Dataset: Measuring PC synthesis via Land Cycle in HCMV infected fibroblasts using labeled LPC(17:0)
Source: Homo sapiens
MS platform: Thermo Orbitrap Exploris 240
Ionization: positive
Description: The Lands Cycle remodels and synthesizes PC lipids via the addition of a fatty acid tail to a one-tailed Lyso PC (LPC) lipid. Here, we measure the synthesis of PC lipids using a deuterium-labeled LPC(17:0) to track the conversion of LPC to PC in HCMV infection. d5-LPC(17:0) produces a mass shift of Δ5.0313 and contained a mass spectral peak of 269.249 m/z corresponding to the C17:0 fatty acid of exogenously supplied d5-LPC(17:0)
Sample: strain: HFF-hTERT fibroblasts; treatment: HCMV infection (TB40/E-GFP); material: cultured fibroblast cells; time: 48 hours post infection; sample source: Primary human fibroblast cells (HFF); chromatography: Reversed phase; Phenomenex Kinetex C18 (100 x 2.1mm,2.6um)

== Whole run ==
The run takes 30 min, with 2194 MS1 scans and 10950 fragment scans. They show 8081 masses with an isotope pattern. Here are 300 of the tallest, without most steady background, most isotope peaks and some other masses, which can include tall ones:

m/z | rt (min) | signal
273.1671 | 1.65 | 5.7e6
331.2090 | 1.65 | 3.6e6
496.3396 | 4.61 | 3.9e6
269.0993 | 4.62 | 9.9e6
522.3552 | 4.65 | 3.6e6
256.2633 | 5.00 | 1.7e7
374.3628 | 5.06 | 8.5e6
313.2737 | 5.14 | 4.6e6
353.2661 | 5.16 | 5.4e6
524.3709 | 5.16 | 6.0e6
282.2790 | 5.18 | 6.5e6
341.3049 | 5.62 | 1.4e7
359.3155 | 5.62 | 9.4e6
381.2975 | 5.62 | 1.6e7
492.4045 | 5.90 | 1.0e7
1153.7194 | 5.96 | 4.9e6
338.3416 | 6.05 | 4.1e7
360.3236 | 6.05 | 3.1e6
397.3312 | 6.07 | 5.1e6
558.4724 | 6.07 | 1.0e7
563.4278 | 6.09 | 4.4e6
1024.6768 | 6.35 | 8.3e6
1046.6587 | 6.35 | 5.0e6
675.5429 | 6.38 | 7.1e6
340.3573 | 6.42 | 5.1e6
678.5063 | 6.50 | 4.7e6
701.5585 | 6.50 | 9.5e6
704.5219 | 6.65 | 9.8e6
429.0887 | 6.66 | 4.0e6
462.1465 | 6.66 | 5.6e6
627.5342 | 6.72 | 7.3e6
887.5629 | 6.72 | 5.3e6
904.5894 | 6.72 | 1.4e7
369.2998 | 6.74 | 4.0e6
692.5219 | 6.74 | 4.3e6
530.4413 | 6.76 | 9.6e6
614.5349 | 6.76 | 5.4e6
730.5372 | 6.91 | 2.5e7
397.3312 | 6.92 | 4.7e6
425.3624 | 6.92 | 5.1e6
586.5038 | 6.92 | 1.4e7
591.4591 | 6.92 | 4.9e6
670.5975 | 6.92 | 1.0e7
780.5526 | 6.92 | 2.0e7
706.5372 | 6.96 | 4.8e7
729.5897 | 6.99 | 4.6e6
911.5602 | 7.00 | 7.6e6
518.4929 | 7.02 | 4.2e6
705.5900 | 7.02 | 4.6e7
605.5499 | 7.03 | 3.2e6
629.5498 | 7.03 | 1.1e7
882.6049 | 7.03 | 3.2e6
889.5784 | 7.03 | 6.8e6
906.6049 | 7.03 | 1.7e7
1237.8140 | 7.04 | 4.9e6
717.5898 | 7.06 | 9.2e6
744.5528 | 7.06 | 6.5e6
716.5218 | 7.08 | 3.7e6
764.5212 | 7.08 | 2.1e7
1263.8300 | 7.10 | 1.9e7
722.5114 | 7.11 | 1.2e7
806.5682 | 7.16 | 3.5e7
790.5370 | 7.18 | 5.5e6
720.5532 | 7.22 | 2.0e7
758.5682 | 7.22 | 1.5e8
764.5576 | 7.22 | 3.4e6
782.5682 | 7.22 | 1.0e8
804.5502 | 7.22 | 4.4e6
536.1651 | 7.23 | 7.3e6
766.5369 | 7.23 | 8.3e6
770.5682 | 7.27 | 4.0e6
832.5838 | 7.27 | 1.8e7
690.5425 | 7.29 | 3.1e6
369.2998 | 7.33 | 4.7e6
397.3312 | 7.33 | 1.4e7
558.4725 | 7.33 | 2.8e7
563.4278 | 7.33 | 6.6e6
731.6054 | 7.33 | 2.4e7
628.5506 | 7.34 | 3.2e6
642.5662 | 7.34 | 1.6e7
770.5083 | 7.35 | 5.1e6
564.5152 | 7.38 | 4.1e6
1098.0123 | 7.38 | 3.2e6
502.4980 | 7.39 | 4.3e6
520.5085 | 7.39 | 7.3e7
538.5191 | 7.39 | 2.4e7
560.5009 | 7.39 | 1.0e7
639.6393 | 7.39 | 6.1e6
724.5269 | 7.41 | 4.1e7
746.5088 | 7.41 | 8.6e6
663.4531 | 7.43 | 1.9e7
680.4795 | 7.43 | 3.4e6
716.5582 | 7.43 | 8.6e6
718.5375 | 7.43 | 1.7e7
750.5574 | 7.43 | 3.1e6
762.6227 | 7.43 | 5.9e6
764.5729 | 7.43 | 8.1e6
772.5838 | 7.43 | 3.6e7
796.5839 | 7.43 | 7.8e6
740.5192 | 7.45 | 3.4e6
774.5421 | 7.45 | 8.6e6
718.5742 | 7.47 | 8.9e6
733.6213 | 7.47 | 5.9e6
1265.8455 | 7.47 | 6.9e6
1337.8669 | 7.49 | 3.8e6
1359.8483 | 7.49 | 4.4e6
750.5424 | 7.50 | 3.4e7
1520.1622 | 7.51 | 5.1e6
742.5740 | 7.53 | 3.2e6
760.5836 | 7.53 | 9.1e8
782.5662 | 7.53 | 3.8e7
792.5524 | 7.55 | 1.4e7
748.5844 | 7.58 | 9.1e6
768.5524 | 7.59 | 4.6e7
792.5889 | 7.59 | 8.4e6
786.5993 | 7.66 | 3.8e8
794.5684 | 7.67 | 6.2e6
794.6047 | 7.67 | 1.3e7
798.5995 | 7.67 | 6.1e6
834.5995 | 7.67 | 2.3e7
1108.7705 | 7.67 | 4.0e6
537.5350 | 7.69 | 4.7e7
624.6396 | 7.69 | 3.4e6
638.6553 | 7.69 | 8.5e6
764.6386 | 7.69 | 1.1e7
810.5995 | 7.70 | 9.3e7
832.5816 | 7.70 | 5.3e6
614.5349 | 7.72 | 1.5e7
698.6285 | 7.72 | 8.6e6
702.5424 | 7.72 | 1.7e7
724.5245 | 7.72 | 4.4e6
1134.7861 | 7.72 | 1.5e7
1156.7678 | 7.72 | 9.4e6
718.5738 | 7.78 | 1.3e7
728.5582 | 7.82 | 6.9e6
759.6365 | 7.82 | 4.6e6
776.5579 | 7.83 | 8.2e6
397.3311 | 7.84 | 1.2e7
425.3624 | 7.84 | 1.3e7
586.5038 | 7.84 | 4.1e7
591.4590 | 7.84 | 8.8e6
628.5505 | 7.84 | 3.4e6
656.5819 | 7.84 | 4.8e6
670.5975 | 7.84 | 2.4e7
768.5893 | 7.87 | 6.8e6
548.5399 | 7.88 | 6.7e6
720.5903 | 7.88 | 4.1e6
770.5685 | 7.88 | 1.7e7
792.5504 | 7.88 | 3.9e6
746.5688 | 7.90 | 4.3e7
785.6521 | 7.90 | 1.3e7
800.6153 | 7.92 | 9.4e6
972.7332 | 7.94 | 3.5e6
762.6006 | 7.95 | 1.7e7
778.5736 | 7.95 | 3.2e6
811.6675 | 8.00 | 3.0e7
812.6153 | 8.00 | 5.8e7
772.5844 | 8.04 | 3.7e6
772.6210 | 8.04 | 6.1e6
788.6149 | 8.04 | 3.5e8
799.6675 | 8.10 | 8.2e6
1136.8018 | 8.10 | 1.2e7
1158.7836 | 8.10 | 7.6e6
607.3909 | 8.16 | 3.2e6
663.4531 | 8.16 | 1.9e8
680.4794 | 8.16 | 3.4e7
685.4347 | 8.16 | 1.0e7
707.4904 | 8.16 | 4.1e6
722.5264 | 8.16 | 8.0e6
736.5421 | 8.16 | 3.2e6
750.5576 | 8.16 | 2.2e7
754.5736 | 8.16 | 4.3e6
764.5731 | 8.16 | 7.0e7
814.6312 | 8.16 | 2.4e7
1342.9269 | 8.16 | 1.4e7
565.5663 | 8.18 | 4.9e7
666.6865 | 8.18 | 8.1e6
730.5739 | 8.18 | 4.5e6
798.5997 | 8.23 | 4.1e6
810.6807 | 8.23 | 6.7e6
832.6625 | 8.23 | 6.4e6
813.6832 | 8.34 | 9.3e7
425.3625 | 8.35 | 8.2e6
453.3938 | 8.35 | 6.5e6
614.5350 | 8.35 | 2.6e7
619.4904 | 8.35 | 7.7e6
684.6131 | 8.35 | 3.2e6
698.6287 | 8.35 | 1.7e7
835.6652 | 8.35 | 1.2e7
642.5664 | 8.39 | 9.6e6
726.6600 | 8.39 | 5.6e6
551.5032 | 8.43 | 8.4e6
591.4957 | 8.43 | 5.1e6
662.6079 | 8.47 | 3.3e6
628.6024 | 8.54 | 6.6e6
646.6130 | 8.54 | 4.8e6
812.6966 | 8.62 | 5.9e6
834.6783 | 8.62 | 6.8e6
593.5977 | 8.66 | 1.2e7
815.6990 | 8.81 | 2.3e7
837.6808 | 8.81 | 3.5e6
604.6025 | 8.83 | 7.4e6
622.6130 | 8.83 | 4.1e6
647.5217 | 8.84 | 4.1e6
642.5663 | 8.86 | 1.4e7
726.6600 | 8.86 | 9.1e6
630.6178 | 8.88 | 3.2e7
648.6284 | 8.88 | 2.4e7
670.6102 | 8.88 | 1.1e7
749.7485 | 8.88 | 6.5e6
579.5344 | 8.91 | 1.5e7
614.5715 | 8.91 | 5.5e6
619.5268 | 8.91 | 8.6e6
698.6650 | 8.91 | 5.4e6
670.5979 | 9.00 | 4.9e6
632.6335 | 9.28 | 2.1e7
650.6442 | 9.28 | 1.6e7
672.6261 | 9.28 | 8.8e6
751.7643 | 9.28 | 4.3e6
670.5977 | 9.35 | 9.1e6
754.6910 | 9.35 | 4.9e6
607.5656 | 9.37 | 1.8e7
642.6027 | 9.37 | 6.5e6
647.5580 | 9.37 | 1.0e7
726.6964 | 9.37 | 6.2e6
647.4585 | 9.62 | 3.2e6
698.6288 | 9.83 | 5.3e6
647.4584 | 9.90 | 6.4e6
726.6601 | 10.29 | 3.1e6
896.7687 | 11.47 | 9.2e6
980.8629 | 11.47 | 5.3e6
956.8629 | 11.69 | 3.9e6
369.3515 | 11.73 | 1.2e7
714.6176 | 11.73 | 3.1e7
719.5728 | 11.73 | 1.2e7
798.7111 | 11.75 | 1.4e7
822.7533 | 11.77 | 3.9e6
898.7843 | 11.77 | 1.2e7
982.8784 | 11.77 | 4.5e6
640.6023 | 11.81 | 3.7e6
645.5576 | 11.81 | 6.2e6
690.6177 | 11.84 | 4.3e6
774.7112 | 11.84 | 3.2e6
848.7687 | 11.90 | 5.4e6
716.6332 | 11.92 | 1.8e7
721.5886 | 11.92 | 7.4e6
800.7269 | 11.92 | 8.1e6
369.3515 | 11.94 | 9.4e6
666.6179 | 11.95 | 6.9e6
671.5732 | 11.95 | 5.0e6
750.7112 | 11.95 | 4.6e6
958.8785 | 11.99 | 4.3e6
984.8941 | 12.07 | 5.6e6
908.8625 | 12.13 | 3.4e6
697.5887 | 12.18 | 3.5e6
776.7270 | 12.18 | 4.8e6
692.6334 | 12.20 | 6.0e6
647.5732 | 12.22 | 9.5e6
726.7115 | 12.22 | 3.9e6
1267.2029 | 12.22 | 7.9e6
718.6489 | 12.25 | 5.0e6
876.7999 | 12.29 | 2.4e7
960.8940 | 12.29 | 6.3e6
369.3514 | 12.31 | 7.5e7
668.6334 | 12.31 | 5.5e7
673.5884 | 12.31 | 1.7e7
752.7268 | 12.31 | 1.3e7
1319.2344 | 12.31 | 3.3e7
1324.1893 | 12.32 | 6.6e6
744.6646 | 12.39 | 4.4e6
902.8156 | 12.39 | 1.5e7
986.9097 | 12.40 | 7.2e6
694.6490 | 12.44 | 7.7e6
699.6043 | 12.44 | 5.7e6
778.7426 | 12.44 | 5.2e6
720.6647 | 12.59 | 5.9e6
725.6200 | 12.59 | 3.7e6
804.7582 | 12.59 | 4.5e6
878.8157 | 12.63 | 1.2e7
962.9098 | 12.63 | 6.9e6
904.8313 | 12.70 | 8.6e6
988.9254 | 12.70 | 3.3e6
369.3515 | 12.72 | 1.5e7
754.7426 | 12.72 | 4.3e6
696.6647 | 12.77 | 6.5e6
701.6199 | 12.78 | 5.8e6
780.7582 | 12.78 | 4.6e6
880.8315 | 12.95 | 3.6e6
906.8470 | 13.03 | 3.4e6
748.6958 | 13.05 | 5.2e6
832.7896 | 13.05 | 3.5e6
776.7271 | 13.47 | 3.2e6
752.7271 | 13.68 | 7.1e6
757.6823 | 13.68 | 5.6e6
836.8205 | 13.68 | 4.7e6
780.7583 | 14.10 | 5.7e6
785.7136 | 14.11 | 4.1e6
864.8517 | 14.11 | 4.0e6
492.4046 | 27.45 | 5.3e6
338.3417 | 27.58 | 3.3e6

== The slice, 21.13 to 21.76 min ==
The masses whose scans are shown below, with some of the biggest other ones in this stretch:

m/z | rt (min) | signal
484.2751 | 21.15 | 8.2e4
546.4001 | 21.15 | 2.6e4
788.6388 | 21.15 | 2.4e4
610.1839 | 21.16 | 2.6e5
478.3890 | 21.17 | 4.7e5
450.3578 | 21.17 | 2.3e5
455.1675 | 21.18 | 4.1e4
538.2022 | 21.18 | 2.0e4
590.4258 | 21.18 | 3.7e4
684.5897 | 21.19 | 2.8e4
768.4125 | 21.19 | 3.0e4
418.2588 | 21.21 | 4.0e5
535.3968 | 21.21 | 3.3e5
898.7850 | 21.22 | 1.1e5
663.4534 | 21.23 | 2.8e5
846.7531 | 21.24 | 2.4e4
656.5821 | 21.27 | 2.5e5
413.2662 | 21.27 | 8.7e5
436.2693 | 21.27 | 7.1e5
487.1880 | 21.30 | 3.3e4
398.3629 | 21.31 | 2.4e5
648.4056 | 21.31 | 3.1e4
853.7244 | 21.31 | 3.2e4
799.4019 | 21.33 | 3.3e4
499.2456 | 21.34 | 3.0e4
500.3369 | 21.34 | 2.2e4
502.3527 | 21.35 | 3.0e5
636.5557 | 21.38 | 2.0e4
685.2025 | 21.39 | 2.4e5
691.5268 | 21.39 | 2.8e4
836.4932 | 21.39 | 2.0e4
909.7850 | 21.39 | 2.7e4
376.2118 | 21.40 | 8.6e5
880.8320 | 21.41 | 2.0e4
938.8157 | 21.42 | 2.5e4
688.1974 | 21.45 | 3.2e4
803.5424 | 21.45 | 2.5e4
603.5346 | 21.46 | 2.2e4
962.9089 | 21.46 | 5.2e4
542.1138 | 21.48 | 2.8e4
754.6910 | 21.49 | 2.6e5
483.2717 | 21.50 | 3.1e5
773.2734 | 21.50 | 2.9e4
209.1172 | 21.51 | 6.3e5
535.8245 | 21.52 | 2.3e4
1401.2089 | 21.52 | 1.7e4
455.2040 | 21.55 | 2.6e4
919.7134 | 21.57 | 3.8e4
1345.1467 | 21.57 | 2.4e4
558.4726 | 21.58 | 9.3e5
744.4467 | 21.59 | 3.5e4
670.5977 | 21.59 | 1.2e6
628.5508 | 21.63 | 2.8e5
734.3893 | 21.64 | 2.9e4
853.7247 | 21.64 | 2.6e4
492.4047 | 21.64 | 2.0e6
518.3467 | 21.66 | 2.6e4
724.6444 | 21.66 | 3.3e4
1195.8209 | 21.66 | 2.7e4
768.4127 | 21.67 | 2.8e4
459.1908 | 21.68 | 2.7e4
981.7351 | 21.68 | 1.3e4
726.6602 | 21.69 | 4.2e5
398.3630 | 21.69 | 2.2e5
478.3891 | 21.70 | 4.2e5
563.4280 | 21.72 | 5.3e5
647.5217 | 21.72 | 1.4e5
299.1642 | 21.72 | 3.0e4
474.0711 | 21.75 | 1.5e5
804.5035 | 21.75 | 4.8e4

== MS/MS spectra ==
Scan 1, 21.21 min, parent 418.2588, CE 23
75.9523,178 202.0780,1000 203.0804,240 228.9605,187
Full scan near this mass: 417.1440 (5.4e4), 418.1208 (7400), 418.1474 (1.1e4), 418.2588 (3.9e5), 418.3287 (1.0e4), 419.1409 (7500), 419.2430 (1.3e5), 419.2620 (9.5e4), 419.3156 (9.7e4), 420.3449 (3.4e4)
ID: Best ion formula, uncertain: C24H36NO5+. This ion alone may not settle the call. Confidence 0.59.
Annotated peaks: 202.0780 C16H10+•

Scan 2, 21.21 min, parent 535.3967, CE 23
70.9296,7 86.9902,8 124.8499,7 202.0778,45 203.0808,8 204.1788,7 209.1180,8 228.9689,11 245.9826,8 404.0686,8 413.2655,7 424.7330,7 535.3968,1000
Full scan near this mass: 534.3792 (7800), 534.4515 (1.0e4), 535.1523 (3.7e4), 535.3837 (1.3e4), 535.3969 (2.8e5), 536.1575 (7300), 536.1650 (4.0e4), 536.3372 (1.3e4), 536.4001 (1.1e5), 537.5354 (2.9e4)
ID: Best ion formula, uncertain: C30H56NaO6+. This ion alone may not settle the call.

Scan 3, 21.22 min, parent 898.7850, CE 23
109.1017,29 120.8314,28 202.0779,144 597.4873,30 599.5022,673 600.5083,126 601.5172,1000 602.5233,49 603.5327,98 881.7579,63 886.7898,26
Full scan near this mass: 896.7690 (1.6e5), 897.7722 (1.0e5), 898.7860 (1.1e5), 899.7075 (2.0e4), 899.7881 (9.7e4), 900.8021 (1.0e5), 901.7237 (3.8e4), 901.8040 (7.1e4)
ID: Likely formula C57H100O6 ([M+NH4]+, ion C57H104NO6+). Confidence 0.98. Class: Glycerolipids.
Annotated peaks: 202.0779 C16H10+•; 599.5022 C39H67O4+; 601.5172 C39H69O4+; 603.5327 C39H71O4+; 881.7579 C57H101O6+

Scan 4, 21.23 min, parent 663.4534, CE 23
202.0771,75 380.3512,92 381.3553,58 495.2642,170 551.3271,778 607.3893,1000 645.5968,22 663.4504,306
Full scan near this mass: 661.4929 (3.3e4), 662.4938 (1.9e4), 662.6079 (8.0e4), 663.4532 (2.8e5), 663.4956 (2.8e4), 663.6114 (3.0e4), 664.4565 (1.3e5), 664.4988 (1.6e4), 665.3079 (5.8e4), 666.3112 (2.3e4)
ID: [M+H]+ of C42H63O4P, probably Tris(2,4-di-tert-butylphenyl)phosphate, CC(C)(C)c1ccc(OP(=O)(Oc2ccc(C(C)(C)C)cc2C(C)(C)C)Oc2ccc(C(C)(C)C)cc2C(C)(C)C)c(C(C)(C)C)c1. Confidence 0.78. Class: Organic phosphoric acids and derivatives.
Annotated peaks: 495.2642 C30H40O4P+; 551.3271 C34H48O4P+; 607.3893 C38H56O4P+; 663.4504 C42H64O4P+ (precursor)
Structure candidates for C42H63O4P [M+H]+, most likely first: 0.78 Tris(2,4-di-tert-butylphenyl)phosphate, CC(C)(C)c1ccc(OP(=O)(Oc2ccc(C(C)(C)C)cc2C(C)(C)C)Oc2ccc(C(C)(C)C)cc2C(C)(C)C)c(C(C)(C)C)c1; 0.22 none of these

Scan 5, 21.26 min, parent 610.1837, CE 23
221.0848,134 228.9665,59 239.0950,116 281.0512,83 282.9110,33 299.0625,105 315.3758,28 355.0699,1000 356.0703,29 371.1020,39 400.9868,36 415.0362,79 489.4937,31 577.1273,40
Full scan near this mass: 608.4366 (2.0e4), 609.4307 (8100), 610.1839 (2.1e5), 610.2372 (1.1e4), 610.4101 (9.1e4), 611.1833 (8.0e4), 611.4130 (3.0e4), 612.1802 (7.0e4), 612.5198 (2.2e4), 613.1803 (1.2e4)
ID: Likely siloxane background ion. Confidence 0.95.

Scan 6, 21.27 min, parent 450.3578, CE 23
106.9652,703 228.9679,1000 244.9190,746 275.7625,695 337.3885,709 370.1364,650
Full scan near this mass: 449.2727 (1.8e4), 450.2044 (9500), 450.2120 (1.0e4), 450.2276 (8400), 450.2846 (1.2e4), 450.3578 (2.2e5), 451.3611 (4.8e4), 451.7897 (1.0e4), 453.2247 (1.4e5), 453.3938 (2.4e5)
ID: Best ion formula, uncertain: C27H48NO4+. This scan alone may not settle the call. Some main peaks are unassigned, so the spectrum may be mixed.

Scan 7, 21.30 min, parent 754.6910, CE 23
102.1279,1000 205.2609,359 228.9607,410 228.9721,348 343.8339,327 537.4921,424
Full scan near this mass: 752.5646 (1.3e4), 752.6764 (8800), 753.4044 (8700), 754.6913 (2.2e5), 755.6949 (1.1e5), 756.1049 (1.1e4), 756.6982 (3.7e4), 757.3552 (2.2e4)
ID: The ion is C46H92NO6+. This scan alone may not settle the call.

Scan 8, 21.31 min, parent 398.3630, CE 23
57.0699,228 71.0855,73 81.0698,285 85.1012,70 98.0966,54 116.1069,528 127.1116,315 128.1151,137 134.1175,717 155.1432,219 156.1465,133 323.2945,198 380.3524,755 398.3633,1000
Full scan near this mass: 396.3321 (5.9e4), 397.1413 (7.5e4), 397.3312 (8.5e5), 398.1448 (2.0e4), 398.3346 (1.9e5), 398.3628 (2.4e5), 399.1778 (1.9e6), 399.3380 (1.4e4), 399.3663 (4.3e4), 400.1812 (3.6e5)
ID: A weak lead: FA 18:1 amide of diisopropanolamine, C24H47NO3, [M+H]+. Confidence 0.59.
Annotated peaks: 57.0699 C4H9+; 71.0855 C5H11+; 81.0698 C6H9+; 85.1012 C6H13+; 98.0966 C6H12N+; 116.1069 C6H14NO+; 127.1116 C8H15O+; 134.1175 C6H16NO2+; 155.1432 C10H19O+; 323.2945 C21H39O2+; 380.3524 C24H46NO2+; 398.3633 C24H48NO3+ (precursor)

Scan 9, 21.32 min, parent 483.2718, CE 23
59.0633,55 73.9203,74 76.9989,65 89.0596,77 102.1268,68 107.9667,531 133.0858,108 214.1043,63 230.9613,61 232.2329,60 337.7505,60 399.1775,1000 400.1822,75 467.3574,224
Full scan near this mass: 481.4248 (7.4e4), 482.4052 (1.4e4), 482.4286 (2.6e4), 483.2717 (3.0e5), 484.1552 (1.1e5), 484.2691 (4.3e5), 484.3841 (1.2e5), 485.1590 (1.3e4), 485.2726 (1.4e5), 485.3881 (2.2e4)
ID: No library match. Formula: undetermined.

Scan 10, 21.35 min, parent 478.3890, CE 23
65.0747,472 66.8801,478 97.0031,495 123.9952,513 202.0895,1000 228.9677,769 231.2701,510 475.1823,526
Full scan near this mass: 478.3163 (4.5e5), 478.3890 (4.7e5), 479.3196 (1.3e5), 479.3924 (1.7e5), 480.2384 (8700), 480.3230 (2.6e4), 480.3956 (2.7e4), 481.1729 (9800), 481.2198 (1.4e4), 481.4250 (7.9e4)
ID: Best ion formula, uncertain: C29H52NO4+. This scan alone may not settle the call. Some main peaks are unassigned, so the spectrum may be mixed.

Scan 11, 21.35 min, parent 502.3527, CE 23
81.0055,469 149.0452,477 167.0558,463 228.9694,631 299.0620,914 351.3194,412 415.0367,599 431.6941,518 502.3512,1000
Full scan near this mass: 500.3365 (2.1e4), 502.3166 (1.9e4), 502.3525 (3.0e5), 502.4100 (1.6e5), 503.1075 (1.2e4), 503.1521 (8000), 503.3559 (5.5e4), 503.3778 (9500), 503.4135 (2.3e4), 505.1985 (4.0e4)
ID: Likely siloxane background ion. This scan alone may not settle the call. Confidence 0.93.

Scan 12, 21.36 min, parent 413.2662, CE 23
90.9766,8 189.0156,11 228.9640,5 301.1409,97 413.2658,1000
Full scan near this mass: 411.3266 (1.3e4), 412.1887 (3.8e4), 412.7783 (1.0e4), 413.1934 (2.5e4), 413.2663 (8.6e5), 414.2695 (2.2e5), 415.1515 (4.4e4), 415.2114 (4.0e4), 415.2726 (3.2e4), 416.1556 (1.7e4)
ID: Tentatively Diisooctyl phthalate, CC(C)CCCCCOC(=O)c1ccccc1C(=O)OCCCCCC(C)C or a related isomer (C24H38O4, [M+Na]+). Confidence 0.62. Class: Benzene and substituted derivatives.
Annotated peaks: 189.0156 C8H6NaO4+; 301.1409 C16H22NaO4+; 413.2658 C24H38NaO4+ (precursor)

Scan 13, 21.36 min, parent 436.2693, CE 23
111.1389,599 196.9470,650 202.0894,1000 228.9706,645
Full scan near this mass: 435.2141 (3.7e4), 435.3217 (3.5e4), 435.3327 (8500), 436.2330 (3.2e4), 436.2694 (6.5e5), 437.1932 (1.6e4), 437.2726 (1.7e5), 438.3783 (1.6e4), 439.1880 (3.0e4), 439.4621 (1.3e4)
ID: Best ion formula, uncertain: C24H38NO6+. This scan alone may not settle the call. Some main peaks are unassigned, so the spectrum may be mixed.

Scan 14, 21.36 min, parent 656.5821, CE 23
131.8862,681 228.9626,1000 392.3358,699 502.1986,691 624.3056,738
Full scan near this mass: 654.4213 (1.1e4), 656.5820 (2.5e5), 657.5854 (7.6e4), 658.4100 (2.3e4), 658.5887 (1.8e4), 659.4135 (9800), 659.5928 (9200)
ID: Best ion formula, uncertain: C39H78NO6+. Some main peaks are unassigned, so the spectrum may be mixed.

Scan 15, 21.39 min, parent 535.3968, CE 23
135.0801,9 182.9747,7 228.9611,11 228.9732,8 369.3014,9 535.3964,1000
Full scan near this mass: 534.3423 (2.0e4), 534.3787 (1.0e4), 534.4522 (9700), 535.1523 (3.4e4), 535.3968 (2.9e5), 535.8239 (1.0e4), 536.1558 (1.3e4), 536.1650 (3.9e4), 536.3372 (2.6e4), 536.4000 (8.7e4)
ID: Best ion formula, uncertain: C30H56NaO6+. This ion alone may not settle the call.

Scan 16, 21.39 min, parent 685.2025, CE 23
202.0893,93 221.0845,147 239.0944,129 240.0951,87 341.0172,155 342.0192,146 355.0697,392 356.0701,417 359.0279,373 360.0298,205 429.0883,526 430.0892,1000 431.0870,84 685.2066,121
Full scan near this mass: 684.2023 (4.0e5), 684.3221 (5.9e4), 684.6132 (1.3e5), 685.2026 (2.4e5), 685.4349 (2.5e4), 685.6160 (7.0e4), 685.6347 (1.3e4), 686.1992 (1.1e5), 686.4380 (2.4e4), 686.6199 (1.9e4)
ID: Likely siloxane background ion. Confidence 0.95. The spectrum may be mixed.

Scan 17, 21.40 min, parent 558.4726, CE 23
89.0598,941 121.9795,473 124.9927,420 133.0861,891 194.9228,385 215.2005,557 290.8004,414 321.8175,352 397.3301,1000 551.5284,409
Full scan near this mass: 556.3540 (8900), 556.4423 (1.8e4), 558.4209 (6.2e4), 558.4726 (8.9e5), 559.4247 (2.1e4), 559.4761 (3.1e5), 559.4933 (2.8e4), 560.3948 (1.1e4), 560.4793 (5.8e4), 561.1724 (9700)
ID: Best ion formula, uncertain: C32H64NO6+.
Annotated peaks: 215.2005 C13H27O2+; 397.3301 C24H45O4+

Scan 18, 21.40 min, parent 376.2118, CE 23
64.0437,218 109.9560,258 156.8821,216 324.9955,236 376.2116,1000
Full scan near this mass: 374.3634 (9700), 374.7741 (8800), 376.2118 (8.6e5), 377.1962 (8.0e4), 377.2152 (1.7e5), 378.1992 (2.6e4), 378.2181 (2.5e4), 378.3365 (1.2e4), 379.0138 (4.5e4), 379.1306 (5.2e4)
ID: Best ion formula, uncertain: C21H30NO5+. This scan alone may not settle the call.

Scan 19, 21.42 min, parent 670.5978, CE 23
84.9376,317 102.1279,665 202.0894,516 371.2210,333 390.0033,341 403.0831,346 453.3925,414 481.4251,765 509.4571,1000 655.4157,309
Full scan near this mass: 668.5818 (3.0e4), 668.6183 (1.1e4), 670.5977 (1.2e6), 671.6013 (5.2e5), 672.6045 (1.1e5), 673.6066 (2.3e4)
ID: Best ion formula, uncertain: C40H80NO6+. Confidence 0.85.
Annotated peaks: 453.3925 C28H53O4+; 481.4251 C30H57O4+; 509.4571 C32H61O4+

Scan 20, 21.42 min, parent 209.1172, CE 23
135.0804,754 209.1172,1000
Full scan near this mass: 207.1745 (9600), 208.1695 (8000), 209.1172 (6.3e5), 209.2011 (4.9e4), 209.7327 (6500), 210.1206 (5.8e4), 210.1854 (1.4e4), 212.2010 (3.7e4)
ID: Likely formula C12H16O3 ([M+H]+, ion C12H17O3+). Confidence 0.78.
Annotated peaks: 135.0804 C9H11O+; 209.1172 C12H17O3+ (precursor)

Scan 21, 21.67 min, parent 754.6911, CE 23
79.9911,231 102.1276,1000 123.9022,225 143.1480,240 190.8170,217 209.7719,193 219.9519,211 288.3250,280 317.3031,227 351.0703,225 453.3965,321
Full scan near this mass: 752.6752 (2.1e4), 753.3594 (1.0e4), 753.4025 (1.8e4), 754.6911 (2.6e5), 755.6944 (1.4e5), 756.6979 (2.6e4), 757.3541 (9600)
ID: Best ion formula, uncertain: C46H92NO6+.

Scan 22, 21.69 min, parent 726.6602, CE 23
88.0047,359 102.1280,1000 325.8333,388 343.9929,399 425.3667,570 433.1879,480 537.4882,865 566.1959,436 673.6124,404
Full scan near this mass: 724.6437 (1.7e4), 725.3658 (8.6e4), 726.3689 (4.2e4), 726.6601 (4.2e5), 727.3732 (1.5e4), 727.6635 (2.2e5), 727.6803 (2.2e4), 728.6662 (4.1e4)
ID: Best ion formula, uncertain: C44H88NO6+.

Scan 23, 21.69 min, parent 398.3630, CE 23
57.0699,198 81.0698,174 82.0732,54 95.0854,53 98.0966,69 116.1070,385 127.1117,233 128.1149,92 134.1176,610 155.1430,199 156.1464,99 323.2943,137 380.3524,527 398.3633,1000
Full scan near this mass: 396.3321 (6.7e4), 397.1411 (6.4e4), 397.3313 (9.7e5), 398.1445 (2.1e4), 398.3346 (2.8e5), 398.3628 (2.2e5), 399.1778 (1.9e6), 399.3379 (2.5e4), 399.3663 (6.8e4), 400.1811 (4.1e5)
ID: A weak lead: FA 18:1 amide of diisopropanolamine, C24H47NO3, [M+H]+. Confidence 0.59. The spectrum may be mixed.
Annotated peaks: 57.0699 C4H9+; 81.0698 C6H9+; 95.0854 C7H11+; 98.0966 C6H12N+; 116.1070 C6H14NO+; 127.1117 C8H15O+; 134.1176 C6H16NO2+; 155.1430 C10H19O+; 323.2943 C21H39O2+; 380.3524 C24H46NO2+; 398.3633 C24H48NO3+ (precursor)

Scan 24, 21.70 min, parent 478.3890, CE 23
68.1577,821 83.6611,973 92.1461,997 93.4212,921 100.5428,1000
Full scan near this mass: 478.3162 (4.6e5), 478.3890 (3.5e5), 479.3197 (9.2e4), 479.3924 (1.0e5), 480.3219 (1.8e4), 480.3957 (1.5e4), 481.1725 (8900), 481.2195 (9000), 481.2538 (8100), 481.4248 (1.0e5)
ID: Best ion formula, uncertain: C29H52NO4+. This scan alone may not settle the call. Some main peaks are unassigned, so the spectrum may be mixed. The spectrum may be mixed.

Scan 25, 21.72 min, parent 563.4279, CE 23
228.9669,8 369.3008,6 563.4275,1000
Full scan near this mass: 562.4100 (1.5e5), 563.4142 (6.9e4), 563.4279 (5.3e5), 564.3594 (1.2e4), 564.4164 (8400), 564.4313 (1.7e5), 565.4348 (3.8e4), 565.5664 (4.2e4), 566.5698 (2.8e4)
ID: The ion is C32H60NaO6+.

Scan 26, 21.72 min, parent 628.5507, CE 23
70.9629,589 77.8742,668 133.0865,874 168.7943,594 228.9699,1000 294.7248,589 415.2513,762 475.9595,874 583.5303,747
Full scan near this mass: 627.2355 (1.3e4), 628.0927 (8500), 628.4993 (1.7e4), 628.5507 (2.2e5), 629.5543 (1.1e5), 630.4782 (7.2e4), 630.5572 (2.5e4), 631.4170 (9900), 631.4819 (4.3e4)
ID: Best ion formula, uncertain: C37H74NO6+. Some main peaks are unassigned, so the spectrum may be mixed.

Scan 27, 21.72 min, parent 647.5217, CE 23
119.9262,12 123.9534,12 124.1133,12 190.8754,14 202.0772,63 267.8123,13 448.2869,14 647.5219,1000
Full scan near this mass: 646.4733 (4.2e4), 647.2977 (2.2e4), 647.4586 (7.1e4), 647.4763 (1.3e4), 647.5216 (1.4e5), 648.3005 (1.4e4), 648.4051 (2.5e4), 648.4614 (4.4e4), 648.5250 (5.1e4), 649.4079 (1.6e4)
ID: The ion is C38H72NaO6+. This ion alone may not settle the call.

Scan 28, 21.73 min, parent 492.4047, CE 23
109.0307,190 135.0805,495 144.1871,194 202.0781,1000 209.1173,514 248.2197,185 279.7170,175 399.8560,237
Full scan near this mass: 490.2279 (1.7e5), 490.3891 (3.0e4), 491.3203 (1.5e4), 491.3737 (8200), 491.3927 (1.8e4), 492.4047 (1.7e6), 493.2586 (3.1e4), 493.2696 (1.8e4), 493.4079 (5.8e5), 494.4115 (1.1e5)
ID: Best ion formula, uncertain: C30H54NO4+. This scan alone may not settle the call.

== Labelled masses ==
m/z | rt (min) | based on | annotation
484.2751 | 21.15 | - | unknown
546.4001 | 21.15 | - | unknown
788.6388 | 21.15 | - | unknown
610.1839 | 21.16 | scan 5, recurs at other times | probably a siloxane background ion (perhaps background, or a peak's tail)
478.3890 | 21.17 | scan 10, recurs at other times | tentatively C29H52NO4+ (the spectrum may be mixed) (perhaps background, or a peak's tail)
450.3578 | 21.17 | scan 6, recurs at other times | tentatively C27H48NO4+ (the spectrum may be mixed) (perhaps background, or a peak's tail)
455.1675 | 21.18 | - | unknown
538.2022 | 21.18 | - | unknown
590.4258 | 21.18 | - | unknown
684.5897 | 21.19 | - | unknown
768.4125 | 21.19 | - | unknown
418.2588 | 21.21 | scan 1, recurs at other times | tentatively C24H36NO5+ (perhaps background, or a peak's tail)
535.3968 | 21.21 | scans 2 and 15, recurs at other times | tentatively C30H56NaO6+ (perhaps background, or a peak's tail)
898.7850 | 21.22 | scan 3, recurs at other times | probably C57H100O6 [M+NH4]+ (perhaps background, or a peak's tail)
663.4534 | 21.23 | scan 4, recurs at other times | likely Tris(2,4-di-tert-butylphenyl)phosphate, C42H63O4P [M+H]+, usually a lab contaminant (perhaps background, or a peak's tail)
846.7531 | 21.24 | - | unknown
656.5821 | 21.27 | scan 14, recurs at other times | tentatively C39H78NO6+ (the spectrum may be mixed) (perhaps background, or a peak's tail)
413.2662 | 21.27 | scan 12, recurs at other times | tentatively Diisooctyl phthalate or an isomer, C24H38O4 [M+Na]+, usually a lab contaminant (perhaps background, or a peak's tail)
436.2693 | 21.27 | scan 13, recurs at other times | tentatively C24H38NO6+ (the spectrum may be mixed) (perhaps background, or a peak's tail)
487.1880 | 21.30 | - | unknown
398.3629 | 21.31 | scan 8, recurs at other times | tentatively FA 18:1 amide of diisopropanolamine, C24H47NO3 [M+H]+, usually a lab contaminant (perhaps background, or a peak's tail)
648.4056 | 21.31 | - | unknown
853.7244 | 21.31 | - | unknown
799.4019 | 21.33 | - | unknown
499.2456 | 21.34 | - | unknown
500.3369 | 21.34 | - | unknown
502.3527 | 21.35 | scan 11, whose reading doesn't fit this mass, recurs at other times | unknown (perhaps background, or a peak's tail)
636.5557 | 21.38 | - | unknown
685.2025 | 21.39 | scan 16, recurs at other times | probably a siloxane background ion (perhaps background, or a peak's tail)
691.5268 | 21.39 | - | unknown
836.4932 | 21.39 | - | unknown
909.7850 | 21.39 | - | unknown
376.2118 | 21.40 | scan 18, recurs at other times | tentatively C21H30NO5+ (perhaps background, or a peak's tail)
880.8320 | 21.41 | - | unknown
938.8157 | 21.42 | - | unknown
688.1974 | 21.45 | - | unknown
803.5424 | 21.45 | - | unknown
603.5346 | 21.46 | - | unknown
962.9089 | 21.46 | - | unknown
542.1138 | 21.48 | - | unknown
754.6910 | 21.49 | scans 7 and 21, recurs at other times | probably C46H92NO6+ (perhaps background, or a peak's tail)
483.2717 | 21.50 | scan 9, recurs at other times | unknown (perhaps background, or a peak's tail)
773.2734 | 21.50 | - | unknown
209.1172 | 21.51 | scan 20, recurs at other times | probably C12H16O3 [M+H]+ (perhaps background, or a peak's tail)
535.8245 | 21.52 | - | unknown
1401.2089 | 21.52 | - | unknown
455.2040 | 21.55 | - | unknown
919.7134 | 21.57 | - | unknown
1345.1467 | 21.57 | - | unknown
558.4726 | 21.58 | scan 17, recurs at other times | tentatively C32H64NO6+ (perhaps background, or a peak's tail)
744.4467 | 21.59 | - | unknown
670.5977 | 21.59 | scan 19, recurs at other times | tentatively C40H80NO6+ (perhaps background, or a peak's tail)
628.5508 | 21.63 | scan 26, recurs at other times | tentatively C37H74NO6+ (the spectrum may be mixed) (perhaps background, or a peak's tail)
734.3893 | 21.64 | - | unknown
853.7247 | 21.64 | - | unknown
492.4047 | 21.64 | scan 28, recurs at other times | tentatively C30H54NO4+ (perhaps background, or a peak's tail)
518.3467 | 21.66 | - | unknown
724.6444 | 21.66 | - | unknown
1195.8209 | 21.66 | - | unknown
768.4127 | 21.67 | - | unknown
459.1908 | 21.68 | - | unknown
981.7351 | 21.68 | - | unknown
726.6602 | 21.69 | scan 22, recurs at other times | tentatively C44H88NO6+ (perhaps background, or a peak's tail)
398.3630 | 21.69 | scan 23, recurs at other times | tentatively FA 18:1 amide of diisopropanolamine, C24H47NO3 [M+H]+ (the spectrum may be mixed), usually a lab contaminant (perhaps background, or a peak's tail)
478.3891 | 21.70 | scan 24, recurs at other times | tentatively C29H52NO4+ (the spectrum may be mixed) (perhaps background, or a peak's tail)
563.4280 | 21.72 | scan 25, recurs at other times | probably C32H60NaO6+ (perhaps background, or a peak's tail)
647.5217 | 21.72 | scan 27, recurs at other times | probably C38H72NaO6+ (perhaps background, or a peak's tail)
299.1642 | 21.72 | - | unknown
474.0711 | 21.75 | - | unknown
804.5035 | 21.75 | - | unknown